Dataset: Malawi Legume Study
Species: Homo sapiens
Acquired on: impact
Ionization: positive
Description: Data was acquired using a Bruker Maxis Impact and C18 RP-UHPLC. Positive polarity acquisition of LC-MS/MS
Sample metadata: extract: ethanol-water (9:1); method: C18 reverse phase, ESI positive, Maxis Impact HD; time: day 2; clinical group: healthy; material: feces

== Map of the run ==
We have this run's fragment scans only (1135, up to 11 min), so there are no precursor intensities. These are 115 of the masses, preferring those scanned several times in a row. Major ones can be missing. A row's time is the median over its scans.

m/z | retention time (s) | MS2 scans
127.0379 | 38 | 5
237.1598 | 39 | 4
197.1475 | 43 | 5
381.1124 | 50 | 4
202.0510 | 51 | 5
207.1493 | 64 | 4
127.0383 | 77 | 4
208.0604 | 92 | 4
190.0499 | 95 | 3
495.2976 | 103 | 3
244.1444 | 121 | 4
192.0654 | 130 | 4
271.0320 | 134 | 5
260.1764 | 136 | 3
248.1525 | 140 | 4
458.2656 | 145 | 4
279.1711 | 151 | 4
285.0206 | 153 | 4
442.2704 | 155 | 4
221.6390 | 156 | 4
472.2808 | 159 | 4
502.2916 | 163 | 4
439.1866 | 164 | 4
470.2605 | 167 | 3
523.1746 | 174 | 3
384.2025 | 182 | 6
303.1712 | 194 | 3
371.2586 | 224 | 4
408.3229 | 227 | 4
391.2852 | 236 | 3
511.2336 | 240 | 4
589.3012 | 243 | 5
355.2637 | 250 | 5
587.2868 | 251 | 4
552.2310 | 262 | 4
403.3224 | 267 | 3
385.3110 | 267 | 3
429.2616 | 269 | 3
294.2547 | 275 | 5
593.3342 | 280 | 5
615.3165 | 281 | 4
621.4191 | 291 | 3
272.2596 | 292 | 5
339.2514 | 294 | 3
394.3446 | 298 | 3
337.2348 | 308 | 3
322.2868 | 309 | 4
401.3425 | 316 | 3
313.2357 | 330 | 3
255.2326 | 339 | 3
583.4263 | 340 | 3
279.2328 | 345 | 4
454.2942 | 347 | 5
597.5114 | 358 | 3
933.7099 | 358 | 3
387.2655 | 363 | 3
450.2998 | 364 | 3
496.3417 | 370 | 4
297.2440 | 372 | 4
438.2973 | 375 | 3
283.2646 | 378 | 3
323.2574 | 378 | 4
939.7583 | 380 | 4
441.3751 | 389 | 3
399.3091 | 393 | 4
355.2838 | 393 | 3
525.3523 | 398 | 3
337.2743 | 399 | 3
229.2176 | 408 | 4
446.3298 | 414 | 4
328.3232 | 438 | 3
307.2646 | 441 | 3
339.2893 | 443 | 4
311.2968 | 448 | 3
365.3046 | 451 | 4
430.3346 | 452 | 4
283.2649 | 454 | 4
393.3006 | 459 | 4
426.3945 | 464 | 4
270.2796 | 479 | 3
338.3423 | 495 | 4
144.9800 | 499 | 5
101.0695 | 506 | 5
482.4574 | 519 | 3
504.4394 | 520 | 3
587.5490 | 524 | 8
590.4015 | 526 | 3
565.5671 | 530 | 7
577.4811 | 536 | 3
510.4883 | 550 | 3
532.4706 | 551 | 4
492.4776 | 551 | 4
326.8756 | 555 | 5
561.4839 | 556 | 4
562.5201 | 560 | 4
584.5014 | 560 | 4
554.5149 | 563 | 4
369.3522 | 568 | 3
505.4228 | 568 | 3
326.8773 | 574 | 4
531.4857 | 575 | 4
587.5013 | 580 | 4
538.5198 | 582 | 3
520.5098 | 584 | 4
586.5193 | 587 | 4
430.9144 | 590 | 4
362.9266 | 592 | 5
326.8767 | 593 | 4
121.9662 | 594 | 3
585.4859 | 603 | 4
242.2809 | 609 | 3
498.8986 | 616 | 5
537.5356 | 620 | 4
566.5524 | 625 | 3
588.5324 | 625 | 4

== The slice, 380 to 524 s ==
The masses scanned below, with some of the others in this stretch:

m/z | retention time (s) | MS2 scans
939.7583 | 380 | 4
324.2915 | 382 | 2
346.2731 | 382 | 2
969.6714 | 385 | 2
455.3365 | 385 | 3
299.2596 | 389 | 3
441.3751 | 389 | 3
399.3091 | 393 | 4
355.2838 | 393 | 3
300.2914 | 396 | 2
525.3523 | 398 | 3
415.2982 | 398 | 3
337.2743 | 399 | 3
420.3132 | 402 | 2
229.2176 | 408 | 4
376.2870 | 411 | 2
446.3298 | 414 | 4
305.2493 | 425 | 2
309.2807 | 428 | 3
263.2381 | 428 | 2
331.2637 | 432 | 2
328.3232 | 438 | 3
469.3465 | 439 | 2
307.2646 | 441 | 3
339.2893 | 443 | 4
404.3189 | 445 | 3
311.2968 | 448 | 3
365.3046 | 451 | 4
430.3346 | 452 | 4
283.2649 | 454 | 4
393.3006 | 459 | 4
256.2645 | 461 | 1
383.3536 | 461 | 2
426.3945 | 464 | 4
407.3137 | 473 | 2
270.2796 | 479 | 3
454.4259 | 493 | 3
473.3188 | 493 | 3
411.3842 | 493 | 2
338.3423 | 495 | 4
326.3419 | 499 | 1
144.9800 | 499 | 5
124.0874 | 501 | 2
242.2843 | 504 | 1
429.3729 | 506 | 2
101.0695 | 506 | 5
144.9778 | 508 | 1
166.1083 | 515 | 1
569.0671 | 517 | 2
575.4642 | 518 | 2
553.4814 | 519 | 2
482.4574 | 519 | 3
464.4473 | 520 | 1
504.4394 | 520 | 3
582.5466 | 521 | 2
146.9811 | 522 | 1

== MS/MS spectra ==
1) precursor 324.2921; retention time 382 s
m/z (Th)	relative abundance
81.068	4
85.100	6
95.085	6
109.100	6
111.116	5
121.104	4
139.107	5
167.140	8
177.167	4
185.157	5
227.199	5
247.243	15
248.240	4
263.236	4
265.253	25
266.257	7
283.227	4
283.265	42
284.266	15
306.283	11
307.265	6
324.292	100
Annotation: Ion formula probably C20H38NO2+. (p = 0.64).
Fragment ions:
- 81.068: C6H9+
- 85.100: C6H13+
- 95.085: C7H11+
- 109.100: C8H13+
- 111.116: C8H15+
- 227.199: C14H27O2+ (loss of C6H11N)
- 247.243: C18H31+ (loss of C2H7NO2)
- 248.240: C17H30N+ (loss of C3H8O2)
- 263.236: C18H31O+ (loss of C2H7NO)
- 265.253: C18H33O+ (loss of C2H5NO)
- 283.265: C18H35O2+ (loss of C2H3N)
- 307.265: C20H35O2+ (loss of NH3)
- 324.292: C20H38NO2+ (precursor)

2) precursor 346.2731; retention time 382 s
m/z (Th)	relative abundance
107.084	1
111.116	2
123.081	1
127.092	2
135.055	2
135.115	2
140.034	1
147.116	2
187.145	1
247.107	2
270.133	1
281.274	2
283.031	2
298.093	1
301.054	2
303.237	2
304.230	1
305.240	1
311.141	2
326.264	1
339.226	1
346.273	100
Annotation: Ion formula probably C22H36NO2+. This scan alone may not settle the call.

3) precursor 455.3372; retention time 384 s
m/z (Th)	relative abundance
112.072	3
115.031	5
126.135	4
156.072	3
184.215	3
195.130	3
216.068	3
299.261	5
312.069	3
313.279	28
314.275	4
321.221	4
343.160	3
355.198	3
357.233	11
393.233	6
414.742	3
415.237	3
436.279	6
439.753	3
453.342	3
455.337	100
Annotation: Ion formula probably C24H48NaO6+. This scan alone may not settle the call.

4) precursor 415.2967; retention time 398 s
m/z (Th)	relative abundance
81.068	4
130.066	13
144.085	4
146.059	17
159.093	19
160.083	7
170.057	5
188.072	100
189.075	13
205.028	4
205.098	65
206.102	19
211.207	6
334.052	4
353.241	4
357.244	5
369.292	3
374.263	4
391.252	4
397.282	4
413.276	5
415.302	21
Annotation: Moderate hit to Trp-C14:0, CCCCCCCCCCCCCC(=O)NC(Cc1c[nH]c2ccccc12)C(=O)O; C25H38N2O3 as [M+H]+. The formula is firmer than the structure. The spectrum does not place double bonds or branches.
Fragment ions:
- 81.068: C6H9+
- 130.066: C9H8N+
- 146.059: C9H8NO+
- 159.093: C10H11N2+
- 188.072: C11H10NO2+
- 205.098: C11H13N2O2+
- 211.207: C14H27O+
- 369.292: C24H37N2O+ (loss of CH2O2)

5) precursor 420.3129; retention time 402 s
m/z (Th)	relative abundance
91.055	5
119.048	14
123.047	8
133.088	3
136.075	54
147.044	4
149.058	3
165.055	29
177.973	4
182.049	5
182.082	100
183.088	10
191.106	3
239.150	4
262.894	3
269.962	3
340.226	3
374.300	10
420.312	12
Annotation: Formula C25H41NO4, ion [M+H]+. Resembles Tyr-C16:0 (CCCCCCCCCCCCCCCC(=O)NC(Cc1ccc(O)cc1)C(=O)O) but not peak for peak; possibly an isomer. Chain isomers are possible.
Fragment ions:
- 91.055: C7H7+
- 119.048: C8H7O+
- 136.075: C8H10NO+
- 147.044: C9H7O2+
- 165.055: C9H9O3+
- 182.082: C9H12NO3+
- 420.312: C25H42NO4+ (precursor)

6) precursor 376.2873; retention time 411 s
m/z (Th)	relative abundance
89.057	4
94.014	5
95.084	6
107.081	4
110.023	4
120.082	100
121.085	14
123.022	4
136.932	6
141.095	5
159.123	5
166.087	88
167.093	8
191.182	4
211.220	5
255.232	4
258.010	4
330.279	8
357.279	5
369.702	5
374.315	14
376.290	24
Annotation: Formula C23H37NO3, ion [M+H]+. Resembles N-Tetradecanoylphenylalanine (CCCCCCCCCCCCCC(=O)NC(Cc1ccccc1)C(=O)O) but not peak for peak; possibly an isomer. The spectrum does not place double bonds or branches.
Fragment ions:
- 120.082: C8H10N+
- 166.087: C9H12NO2+

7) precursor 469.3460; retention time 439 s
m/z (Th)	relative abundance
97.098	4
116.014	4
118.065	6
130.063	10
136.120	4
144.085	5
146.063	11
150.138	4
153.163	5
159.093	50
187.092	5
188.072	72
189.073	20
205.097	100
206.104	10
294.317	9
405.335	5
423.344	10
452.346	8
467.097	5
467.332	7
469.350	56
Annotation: Level 3: C29H44N2O3 | [M+H]+ | FA 18:1 amide of tryptophan or isomer. The chain is known only by its carbons and double bonds. Belongs to N-acyl amide.
Fragment ions:
- 118.065: C8H8N+
- 159.093: C10H11N2+
- 188.072: C11H10NO2+
- 205.097: C11H13N2O2+

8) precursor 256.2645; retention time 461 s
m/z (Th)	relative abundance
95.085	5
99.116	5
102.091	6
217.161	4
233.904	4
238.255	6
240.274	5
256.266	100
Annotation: The ion is C16H34NO+. (p = 0.91).
Fragment ions:
- 95.085: C7H11+
- 99.116: C7H15+
- 102.091: C5H12NO+
- 238.255: C16H32N+ (loss of H2O)
- 256.266: C16H34NO+ (precursor)
Chance of each structure for C16H33NO [M+H]+:
- N,N-dimethyltetradecanamide, CCCCCCCCCCCCCC(=O)N(C)C (0.07)
- something else (0.93)

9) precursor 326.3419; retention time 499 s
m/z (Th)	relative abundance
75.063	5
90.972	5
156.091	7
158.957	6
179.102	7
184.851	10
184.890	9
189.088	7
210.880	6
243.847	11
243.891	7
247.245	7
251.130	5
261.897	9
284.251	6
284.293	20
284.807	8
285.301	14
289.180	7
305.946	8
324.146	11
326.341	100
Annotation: Ion formula probably C21H44NO+. This scan alone may not settle the call.

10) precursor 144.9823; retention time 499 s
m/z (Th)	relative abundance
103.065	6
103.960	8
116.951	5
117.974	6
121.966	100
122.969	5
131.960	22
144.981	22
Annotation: Likely inorganic or metal-containing ion. (p = 0.80)

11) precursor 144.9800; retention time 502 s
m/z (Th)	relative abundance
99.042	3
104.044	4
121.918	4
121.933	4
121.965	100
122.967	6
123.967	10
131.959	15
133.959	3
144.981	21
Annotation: Likely inorganic or metal-containing ion. (p = 0.80)

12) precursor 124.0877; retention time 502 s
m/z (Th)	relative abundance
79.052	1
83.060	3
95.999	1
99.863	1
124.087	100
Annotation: Ion formula probably C6H10N3+. (p = 0.76).
Fragment ions:
- 83.060: C4H7N2+ (loss of C2H3N)
- 124.087: C6H10N3+ (precursor)

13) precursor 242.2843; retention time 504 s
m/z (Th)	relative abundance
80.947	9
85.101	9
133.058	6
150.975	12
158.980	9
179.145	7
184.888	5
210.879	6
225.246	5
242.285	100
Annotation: Ion formula probably C16H36N+.

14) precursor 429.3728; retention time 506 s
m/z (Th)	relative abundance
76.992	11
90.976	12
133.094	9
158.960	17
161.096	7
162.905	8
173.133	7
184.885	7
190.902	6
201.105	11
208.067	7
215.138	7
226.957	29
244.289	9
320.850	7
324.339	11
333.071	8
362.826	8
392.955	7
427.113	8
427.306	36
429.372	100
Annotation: Ion formula probably C29H49O2+. This scan alone may not settle the call.

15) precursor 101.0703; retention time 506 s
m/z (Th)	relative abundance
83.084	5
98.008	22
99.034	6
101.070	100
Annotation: Ion formula probably C4H9N2O+. This scan alone may not settle the call.

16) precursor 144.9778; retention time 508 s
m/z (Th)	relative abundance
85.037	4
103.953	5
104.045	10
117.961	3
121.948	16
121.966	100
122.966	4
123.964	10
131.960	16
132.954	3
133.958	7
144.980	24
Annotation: Likely inorganic or metal-containing ion. (p = 0.80)

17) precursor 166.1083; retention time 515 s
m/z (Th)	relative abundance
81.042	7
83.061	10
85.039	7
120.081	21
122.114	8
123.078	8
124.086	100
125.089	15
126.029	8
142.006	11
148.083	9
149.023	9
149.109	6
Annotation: Ion formula probably C7H12N5+. This scan alone may not settle the call. (p = 0.65).
Fragment ions:
- 83.061: C4H7N2+ (loss of C3H5N3)
- 124.086: C6H10N3+ (loss of CH2N2)
Chance of each structure for C7H11N5 [M+H]+:
- 2-(4,6-dimethylpyrimidin-2-yl)guanidine, Cc1cc(C)nc(N=C(N)N)n1 (0.13)
- 2-(2,6-dimethylpyrimidin-4-yl)guanidine, Cc1cc(N=C(N)N)nc(C)n1 (0.05)
- something else (0.82)

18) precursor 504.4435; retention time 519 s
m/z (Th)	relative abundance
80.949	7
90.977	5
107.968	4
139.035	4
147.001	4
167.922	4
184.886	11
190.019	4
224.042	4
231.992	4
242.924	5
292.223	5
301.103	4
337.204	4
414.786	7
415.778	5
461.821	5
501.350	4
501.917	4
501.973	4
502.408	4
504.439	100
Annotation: The ion is C30H59NNaO3+. This ion alone may not settle the call.

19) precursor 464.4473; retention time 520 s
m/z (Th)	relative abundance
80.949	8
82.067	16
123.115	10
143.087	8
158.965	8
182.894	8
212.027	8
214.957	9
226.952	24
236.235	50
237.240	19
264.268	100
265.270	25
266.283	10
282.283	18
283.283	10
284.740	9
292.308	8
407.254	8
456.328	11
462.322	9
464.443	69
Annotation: Ion formula probably C30H58NO2+. (p = 0.76). Likely class: Sphingolipids.
Fragment ions:
- 143.087: C11H11+
- 236.235: C16H30N+
- 264.268: C18H34N+
- 266.283: C18H36N+
- 464.443: C30H58NO2+ (precursor)

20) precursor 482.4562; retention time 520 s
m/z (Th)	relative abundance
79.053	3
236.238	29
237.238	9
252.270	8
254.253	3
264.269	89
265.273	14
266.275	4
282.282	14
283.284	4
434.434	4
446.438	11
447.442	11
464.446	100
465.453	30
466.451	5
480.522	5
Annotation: ceramide; Cer 30:1;O2; C30H59NO3; [M+H]+. Only the total of carbons and double bonds is known.
Fragment ions:
- 236.238: C16H30N+
- 252.270: C17H34N+
- 264.269: C18H34N+
- 282.282: C18H36NO+
- 446.438: C30H56NO+ (loss of 2 H2O)
- 464.446: C30H58NO2+ (loss of H2O)

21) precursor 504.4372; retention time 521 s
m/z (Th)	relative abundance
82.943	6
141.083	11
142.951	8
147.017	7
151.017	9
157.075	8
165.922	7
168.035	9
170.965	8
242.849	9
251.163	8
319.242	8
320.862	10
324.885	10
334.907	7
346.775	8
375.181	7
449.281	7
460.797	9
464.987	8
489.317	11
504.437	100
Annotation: Comes out with scan 20, and the two masses fit one molecule, C30H59NO3, as [M+H]+ there and [M+Na]+ here. So this ion is probably C30H59NNaO3+.

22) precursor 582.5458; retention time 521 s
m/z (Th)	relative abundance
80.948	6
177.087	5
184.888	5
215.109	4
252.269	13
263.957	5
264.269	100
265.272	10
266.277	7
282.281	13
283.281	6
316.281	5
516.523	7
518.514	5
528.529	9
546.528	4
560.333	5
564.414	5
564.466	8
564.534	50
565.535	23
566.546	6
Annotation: Tentatively the lipid Cer 36:1;O3 (C36H71NO4, [M+H]+). This scan alone may not settle the call. (p = 0.66).
Fragment ions:
- 252.269: C17H34N+
- 264.269: C18H34N+
- 282.281: C18H36NO+
- 546.528: C36H68NO2+ (loss of 2 H2O)
- 564.534: C36H70NO3+ (loss of H2O)

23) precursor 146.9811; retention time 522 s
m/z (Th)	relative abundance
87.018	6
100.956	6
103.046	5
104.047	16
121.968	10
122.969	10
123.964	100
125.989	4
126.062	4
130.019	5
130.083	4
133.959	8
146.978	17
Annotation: Likely inorganic or metal-containing ion. (p = 0.80)

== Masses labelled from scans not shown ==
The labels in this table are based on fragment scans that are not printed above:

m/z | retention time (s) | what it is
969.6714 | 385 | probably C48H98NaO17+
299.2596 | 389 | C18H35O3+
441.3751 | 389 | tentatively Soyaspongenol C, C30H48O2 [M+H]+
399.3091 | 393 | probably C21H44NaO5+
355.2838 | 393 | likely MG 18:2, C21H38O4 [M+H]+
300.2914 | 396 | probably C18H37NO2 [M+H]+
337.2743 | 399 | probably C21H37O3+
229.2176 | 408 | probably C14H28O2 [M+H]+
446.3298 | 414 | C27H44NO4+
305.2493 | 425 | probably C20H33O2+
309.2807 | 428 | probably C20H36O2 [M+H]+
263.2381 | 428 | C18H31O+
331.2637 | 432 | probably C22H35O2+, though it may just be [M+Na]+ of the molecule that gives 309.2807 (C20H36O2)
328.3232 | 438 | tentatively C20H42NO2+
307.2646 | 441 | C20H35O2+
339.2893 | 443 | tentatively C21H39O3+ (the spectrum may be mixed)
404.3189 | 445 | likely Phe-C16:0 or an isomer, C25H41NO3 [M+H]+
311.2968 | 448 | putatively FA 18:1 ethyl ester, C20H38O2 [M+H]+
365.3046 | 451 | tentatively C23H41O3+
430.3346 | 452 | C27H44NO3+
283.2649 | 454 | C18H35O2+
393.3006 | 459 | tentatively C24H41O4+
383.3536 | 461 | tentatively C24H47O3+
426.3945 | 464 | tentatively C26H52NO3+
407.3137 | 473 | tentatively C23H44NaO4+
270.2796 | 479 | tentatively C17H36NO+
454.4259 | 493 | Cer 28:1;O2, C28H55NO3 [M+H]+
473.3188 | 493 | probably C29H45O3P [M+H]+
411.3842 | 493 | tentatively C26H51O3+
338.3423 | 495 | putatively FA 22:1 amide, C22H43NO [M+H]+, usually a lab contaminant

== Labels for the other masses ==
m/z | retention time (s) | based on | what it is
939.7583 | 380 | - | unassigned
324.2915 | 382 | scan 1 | tentatively C20H38NO2+
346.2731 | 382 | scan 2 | tentatively C22H36NO2+
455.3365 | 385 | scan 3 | tentatively C24H48NaO6+
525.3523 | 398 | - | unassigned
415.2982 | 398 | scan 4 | tentatively Trp-C14:0 or an isomer, C25H38N2O3 [M+H]+
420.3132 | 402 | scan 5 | tentatively Tyr-C16:0 or an isomer, C25H41NO4 [M+H]+
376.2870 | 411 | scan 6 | tentatively N-Tetradecanoylphenylalanine or an isomer, C23H37NO3 [M+H]+
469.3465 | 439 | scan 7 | tentatively FA 18:1 amide of tryptophan or an isomer, C29H44N2O3 [M+H]+
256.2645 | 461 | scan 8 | C16H34NO+
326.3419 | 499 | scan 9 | tentatively C21H44NO+
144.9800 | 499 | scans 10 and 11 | probably an inorganic or metal-containing ion
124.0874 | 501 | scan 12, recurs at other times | tentatively C6H10N3+ (perhaps background, or a peak's tail)
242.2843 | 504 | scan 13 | tentatively C16H36N+
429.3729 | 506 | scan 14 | tentatively C29H49O2+
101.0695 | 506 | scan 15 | tentatively C4H9N2O+
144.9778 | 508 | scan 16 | probably an inorganic or metal-containing ion
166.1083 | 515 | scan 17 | tentatively C7H12N5+
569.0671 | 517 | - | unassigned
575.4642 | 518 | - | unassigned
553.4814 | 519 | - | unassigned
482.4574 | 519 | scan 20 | Cer 30:1;O2, C30H59NO3 [M+H]+
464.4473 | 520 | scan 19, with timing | probably [M+H-H2O]+ of the molecule that gives 482.4574 (Cer 30:1;O2)
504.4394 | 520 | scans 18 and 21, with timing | probably [M+Na]+ of the molecule that gives 482.4574 (Cer 30:1;O2)
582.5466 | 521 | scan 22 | tentatively Cer 36:1;O3, C36H71NO4 [M+H]+
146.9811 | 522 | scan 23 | probably an inorganic or metal-containing ion

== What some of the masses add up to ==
- At 519 s, 3 masses probably come from one molecule, Cer 30:1;O2 (C30H59NO3): 482.4574 [M+H]+, 504.4394 [M+Na]+ and 464.4473 [M+H-H2O]+.